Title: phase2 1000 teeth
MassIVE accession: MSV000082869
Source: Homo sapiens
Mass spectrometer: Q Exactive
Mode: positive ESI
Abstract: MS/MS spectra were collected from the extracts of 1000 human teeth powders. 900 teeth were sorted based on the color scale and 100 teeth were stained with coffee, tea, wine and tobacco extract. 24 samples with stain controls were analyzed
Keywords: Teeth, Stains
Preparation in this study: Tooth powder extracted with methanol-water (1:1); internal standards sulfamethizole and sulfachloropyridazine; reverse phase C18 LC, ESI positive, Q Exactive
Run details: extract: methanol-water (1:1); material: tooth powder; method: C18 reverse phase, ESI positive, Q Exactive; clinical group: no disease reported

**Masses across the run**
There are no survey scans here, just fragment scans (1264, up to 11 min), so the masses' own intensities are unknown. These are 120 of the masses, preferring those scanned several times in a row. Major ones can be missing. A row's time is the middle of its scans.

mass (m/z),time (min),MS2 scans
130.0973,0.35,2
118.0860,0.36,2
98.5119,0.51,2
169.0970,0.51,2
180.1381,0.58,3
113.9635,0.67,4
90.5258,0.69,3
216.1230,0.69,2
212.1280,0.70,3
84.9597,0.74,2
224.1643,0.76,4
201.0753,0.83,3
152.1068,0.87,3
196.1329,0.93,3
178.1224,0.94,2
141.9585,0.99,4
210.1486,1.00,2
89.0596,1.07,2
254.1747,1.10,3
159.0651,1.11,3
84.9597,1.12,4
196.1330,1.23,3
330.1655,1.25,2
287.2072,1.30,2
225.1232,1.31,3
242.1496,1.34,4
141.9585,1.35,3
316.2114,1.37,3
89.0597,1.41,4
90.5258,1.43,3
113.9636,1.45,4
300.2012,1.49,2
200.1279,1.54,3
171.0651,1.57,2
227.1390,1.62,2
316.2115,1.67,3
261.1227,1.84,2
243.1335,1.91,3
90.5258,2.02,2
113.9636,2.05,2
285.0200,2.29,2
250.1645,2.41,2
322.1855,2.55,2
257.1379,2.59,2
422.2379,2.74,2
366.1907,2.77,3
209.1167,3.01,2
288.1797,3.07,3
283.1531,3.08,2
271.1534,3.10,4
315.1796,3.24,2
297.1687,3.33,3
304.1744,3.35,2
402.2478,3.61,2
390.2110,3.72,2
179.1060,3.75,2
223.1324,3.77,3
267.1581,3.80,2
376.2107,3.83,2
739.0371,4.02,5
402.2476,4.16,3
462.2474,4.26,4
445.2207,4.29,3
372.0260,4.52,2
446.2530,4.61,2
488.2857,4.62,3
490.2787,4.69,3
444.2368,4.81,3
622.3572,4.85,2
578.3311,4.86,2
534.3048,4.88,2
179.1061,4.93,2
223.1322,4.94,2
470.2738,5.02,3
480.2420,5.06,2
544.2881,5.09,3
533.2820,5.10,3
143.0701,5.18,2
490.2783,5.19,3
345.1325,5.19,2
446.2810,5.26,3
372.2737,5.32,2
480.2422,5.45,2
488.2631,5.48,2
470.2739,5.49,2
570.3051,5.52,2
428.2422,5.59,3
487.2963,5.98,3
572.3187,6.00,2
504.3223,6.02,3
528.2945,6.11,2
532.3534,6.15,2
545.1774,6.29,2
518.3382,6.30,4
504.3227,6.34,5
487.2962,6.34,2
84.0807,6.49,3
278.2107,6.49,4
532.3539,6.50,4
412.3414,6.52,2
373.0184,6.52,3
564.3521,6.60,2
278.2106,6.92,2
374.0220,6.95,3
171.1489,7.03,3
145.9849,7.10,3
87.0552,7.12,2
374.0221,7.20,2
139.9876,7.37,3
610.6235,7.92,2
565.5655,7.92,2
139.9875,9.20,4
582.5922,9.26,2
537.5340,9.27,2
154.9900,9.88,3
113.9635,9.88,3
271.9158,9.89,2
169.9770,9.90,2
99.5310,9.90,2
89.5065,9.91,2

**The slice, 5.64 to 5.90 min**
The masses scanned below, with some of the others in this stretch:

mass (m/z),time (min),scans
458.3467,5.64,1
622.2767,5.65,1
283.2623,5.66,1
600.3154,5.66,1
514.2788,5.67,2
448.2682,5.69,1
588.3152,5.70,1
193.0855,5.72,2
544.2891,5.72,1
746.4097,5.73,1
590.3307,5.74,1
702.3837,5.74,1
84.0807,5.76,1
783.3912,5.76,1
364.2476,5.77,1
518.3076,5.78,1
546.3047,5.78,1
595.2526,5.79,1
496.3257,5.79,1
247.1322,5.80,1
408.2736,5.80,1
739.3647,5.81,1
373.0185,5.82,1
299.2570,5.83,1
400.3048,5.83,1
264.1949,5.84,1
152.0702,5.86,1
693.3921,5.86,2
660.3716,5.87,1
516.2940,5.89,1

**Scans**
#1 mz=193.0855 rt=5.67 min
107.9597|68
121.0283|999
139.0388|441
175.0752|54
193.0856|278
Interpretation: The ion is C11H13O3+. (p = 1.00).
Peak assignments:
121.0283 C7H5O2+ (C4H8O lost)
139.0388 C7H7O3+ (C4H6 lost)
175.0752 C11H11O2+ (H2O lost)
193.0856 precursor

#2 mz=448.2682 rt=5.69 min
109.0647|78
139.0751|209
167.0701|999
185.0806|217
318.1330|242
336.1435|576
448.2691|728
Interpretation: Ion C25H38NO6+, likely [M+H]+ of C25H37NO6; structure open. (p = 0.75).
Peak assignments:
109.0647 C7H9O+
139.0751 C8H11O2+
167.0701 C9H11O3+
185.0806 C9H13O4+
318.1330 C17H20NO5+
336.1435 C17H22NO6+
448.2691 precursor

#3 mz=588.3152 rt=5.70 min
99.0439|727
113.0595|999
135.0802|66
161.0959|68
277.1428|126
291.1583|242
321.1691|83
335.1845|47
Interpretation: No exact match. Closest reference: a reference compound, C=C(C)C(=O)OCCOCCOCCOc1ccc(C(C)(C)c2ccc(OCCOCCOCCOC(=O)C(=C)C)cc2)cc1 ([M+NH4]+ 646.3586), shifted by -58.0419 (-C3H6O). 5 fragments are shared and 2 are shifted. Likely C32H42O9, observed as [M+NH4]+. The link is tentative.
Peak assignments:
99.0439 C5H7O2+
113.0595 C6H9O2+
135.0802 C9H11O+
161.0959 C11H13O+
277.1428 C16H21O4+
291.1583 C17H23O4+
321.1691 C18H25O5+
335.1845 C19H27O5+

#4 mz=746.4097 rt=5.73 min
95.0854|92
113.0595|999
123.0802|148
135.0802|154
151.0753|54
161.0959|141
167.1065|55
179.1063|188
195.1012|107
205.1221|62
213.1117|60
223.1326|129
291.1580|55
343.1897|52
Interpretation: Ion formula probably C40H60NO12+. (p = 0.51).
Peak assignments:
95.0854 C7H11+
113.0595 C6H9O2+
123.0802 C8H11O+
135.0802 C9H11O+
151.0753 C9H11O2+
161.0959 C11H13O+
167.1065 C10H15O2+
179.1063 C11H15O2+
195.1012 C11H15O3+
205.1221 C13H17O2+
213.1117 C11H17O4+
223.1326 C13H19O3+
291.1580 C17H23O4+
343.1897 C21H27O4+

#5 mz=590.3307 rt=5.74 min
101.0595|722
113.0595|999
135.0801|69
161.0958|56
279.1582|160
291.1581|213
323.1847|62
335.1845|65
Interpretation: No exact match. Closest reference: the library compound, C=C(C)C(=O)OCCOCCOCCOc1ccc(C(C)(C)c2ccc(OCCOCCOCCOC(=O)C(=C)C)cc2)cc1 ([M+NH4]+ 646.3586), shifted by -56.0262 (-C3H4O). (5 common, 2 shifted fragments) That gives C32H44O9 ([M+NH4]+). The link is tentative.
Peak assignments:
101.0595 C5H9O2+
113.0595 C6H9O2+
135.0801 C9H11O+
161.0958 C11H13O+
279.1582 C16H23O4+
291.1581 C17H23O4+
323.1847 C18H27O5+
335.1845 C19H27O5+

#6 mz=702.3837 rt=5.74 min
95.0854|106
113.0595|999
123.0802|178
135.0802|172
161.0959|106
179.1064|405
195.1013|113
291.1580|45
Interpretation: Ion formula probably C38H56NO11+. (p = 0.54).
Peak assignments:
95.0854 C7H11+
113.0595 C6H9O2+
123.0802 C8H11O+
135.0802 C9H11O+
161.0959 C11H13O+
179.1064 C11H15O2+
195.1013 C11H15O3+
291.1580 C17H23O4+

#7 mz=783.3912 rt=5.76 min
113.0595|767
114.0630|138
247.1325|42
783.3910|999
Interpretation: Ion C41H60NaO13+, likely [M+Na]+ of C41H60O13; structure open. (p = 0.74).
Peak assignments:
113.0595 C6H9O2+
247.1325 C15H19O3+
783.3910 precursor
Chance of each structure for C41H60O13 [M+Na]+:
0.46 C=C(C)C(=O)OCCOCCOCCOCCOCCOc1ccc(C(C)(C)c2ccc(OCCOCCOCCOCCOC(=O)C(=C)C)cc2)cc1
0.54 something else

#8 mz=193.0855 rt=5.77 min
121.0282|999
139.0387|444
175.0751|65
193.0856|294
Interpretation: The ion is C11H13O3+. (p = 1.00).
Peak assignments:
121.0282 C7H5O2+ (C4H8O lost)
139.0387 C7H7O3+ (C4H6 lost)
175.0751 C11H11O2+ (H2O lost)
193.0856 precursor

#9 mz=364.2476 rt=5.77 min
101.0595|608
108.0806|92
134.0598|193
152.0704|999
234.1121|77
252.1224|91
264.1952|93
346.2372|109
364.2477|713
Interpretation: Ion C21H34NO4+, likely [M+H]+ of C21H33NO4; structure open. (p = 0.94).
Peak assignments:
101.0595 C5H9O2+
108.0806 C7H10N+
134.0598 C8H8NO+
152.0704 C8H10NO2+
234.1121 C13H16NO3+
252.1224 C13H18NO4+
264.1952 C16H26NO2+
346.2372 C21H32NO3+ (H2O lost)
364.2477 precursor

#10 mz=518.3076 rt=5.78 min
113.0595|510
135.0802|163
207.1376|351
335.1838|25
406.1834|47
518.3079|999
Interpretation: Ion C27H45NNaO7+, likely [M+Na]+ of C27H45NO7; structure open. Another ion of the same compound would help confirm this. (p = 0.79).
Peak assignments:
113.0595 C6H9O2+
135.0802 C9H11O+
207.1376 C13H19O2+
335.1838 C19H27O5+
406.1834 C19H29NNaO7+
518.3079 precursor

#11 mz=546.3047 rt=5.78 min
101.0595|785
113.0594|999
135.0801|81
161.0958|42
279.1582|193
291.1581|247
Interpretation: Ion formula probably C30H44NO8+. Another ion of the same compound would help confirm this. (p = 0.68).
Peak assignments:
101.0595 C5H9O2+
113.0594 C6H9O2+
135.0801 C9H11O+
161.0958 C11H13O+
279.1582 C16H23O4+
291.1581 C17H23O4+

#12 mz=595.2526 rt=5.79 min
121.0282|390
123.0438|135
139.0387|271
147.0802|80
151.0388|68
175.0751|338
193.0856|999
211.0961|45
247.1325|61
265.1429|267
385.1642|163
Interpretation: Ion formula probably C33H39O10+. (p = 0.51).
Peak assignments:
121.0282 C7H5O2+
123.0438 C7H7O2+
139.0387 C7H7O3+
147.0802 C10H11O+
151.0388 C8H7O3+
175.0751 C11H11O2+
193.0856 C11H13O3+
211.0961 C11H15O4+
247.1325 C15H19O3+
265.1429 C15H21O4+
385.1642 C22H25O6+

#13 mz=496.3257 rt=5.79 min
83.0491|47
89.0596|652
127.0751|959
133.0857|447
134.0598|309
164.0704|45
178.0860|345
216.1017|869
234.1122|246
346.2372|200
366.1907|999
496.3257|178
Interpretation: Comes out with scan 10, and the two masses fit one molecule, C27H45NO7, as [M+Na]+ there and [M+H]+ here. The ion is then C27H46NO7+.
Peak assignments:
83.0491 C5H7O+
127.0751 C7H11O2+
134.0598 C8H8NO+
164.0704 C9H10NO2+
178.0860 C10H12NO2+
216.1017 C13H14NO2+
234.1122 C13H16NO3+
346.2372 C21H32NO3+
366.1907 C19H28NO6+
496.3257 precursor

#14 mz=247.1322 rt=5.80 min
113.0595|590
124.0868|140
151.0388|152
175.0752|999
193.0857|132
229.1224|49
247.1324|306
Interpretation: The ion is C15H19O3+. (p = 1.00).
Peak assignments:
113.0595 C6H9O2+
151.0388 C8H7O3+ (C7H12 lost)
175.0752 C11H11O2+ (C4H8O lost)
193.0857 C11H13O3+ (C4H6 lost)
229.1224 C15H17O2+ (H2O lost)
247.1324 precursor

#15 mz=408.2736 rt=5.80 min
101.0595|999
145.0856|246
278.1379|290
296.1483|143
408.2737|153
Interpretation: The ion is C23H38NO5+. (p = 0.99).
Peak assignments:
101.0595 C5H9O2+
145.0856 C7H13O3+
278.1379 C15H20NO4+
296.1483 C15H22NO5+
408.2737 precursor

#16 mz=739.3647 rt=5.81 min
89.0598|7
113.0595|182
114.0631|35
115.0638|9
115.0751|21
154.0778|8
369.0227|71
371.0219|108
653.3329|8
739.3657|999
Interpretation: Low-mass fragments fit 115.0751 C6H11O2+, 113.0595 C6H9O2+.

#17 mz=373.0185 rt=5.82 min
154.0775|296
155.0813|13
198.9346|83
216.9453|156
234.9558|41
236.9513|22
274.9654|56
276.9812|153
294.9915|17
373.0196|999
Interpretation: Likely inorganic or metal-containing ion. (p = 0.80)

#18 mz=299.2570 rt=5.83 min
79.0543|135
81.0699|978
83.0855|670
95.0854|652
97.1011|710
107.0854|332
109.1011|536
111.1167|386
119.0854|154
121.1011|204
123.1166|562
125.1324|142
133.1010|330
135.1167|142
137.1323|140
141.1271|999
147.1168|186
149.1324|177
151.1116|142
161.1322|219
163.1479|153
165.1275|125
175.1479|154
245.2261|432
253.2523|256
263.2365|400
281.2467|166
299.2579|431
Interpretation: The ion is C18H35O3+. (p = 1.00).
Peak assignments:
79.0543 C6H7+
81.0699 C6H9+
83.0855 C6H11+
95.0854 C7H11+
97.1011 C7H13+
107.0854 C8H11+
109.1011 C8H13+
111.1167 C8H15+
119.0854 C9H11+
121.1011 C9H13+
123.1166 C9H15+
125.1324 C9H17+
133.1010 C10H13+
135.1167 C10H15+
137.1323 C10H17+
141.1271 C9H17O+
147.1168 C11H15+
149.1324 C11H17+
151.1116 C10H15O+
161.1322 C12H17+
163.1479 C12H19+
245.2261 C18H29+ (3 H2O lost)
253.2523 C17H33O+ (CH2O2 lost)
263.2365 C18H31O+ (2 H2O lost)
281.2467 C18H33O2+ (H2O lost)
299.2579 precursor

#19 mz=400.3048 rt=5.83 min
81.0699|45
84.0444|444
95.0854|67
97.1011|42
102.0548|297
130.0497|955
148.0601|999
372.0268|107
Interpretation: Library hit: CCCCCCCCCCCCCCCCC(=O)NC(CCC(=O)O)C(=O)O; C22H41NO5; [M+H]+. Chain, branch and double-bond positions are not determined.
Peak assignments:
81.0699 C6H9+
84.0444 C4H6NO+
95.0854 C7H11+
97.1011 C7H13+
102.0548 C4H8NO2+
130.0497 C5H8NO3+
148.0601 C5H10NO4+

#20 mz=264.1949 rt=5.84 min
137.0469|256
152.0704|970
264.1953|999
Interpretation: Ion C16H26NO2+, likely [M+H]+ of C16H25NO2; structure open. (p = 0.99). Class: Benzene and substituted derivatives.
Peak assignments:
137.0469 C7H7NO2+•
152.0704 C8H10NO2+
264.1953 precursor

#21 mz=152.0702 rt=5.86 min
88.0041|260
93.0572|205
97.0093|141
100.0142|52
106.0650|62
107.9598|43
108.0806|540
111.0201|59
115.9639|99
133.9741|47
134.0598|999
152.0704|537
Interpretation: Ion C8H10NO2+, likely [M+H]+ of C8H9NO2; structure open. (p = 1.00).
Peak assignments:
93.0572 C6H7N+•
106.0650 C7H8N+ (CH2O2 lost)
108.0806 C7H10N+ (CO2 lost)
134.0598 C8H8NO+ (H2O lost)
152.0704 precursor
Chance of each structure for C8H9NO2 [M+H]+:
0.48 4-(Methylamino)benzoic acid, CNc1ccc(C(=O)O)cc1
0.14 1-methyl-6-methylidenepyridine-3-carboxylic acid, C=C1C=CC(C(=O)O)=CN1C
0.38 something else

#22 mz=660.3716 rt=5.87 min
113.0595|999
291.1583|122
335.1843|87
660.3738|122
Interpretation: Ion formula probably C36H54NO10+. A better scan would help confirm this. (p = 0.79).
Peak assignments:
113.0595 C6H9O2+
291.1583 C17H23O4+
335.1843 C19H27O5+
660.3738 precursor

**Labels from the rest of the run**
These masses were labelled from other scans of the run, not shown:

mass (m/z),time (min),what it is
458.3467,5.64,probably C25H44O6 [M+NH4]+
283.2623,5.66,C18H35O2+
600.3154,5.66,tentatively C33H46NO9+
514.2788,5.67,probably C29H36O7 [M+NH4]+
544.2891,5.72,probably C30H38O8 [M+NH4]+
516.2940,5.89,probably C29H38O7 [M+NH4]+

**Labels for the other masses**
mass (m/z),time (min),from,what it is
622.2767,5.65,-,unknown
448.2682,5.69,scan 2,probably C25H37NO6 [M+H]+
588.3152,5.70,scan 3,probably C32H42O9 [M+NH4]+
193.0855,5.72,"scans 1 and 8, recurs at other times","C11H13O3+ (perhaps background, or a peak's tail)"
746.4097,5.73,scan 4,tentatively C40H60NO12+
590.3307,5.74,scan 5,probably C32H44O9 [M+NH4]+
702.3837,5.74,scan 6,tentatively C38H56NO11+
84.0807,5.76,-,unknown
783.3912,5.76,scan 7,probably C41H60O13 [M+Na]+
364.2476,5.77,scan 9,probably C21H33NO4 [M+H]+
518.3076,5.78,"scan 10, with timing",probably [M+Na]+ of the molecule that gives 496.3257 (C27H45NO7)
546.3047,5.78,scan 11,tentatively C30H44NO8+
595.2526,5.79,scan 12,tentatively C33H39O10+
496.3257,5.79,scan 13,probably C27H45NO7 [M+H]+
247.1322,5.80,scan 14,C15H19O3+
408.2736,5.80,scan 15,C23H38NO5+
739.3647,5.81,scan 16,unknown
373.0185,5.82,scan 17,probably an inorganic or metal-containing ion
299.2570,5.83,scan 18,C18H35O3+
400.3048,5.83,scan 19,"putatively CCCCCCCCCCCCCCCCC(=O)NC(CCC(=O)O)C(=O)O or an isomer, C22H41NO5 [M+H]+"
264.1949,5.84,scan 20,probably C16H25NO2 [M+H]+
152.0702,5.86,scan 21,probably C8H9NO2 [M+H]+
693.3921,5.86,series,"likely an ethoxylated polymer, one of a series with steps of C2H4O"
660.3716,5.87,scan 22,"tentatively C36H54NO10+, in a PEG-type series, so probably a contaminant"

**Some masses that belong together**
- At 5.79 min, 2 masses probably come from one molecule, C27H45NO7: 496.3257 [M+H]+ and 518.3076 [M+Na]+.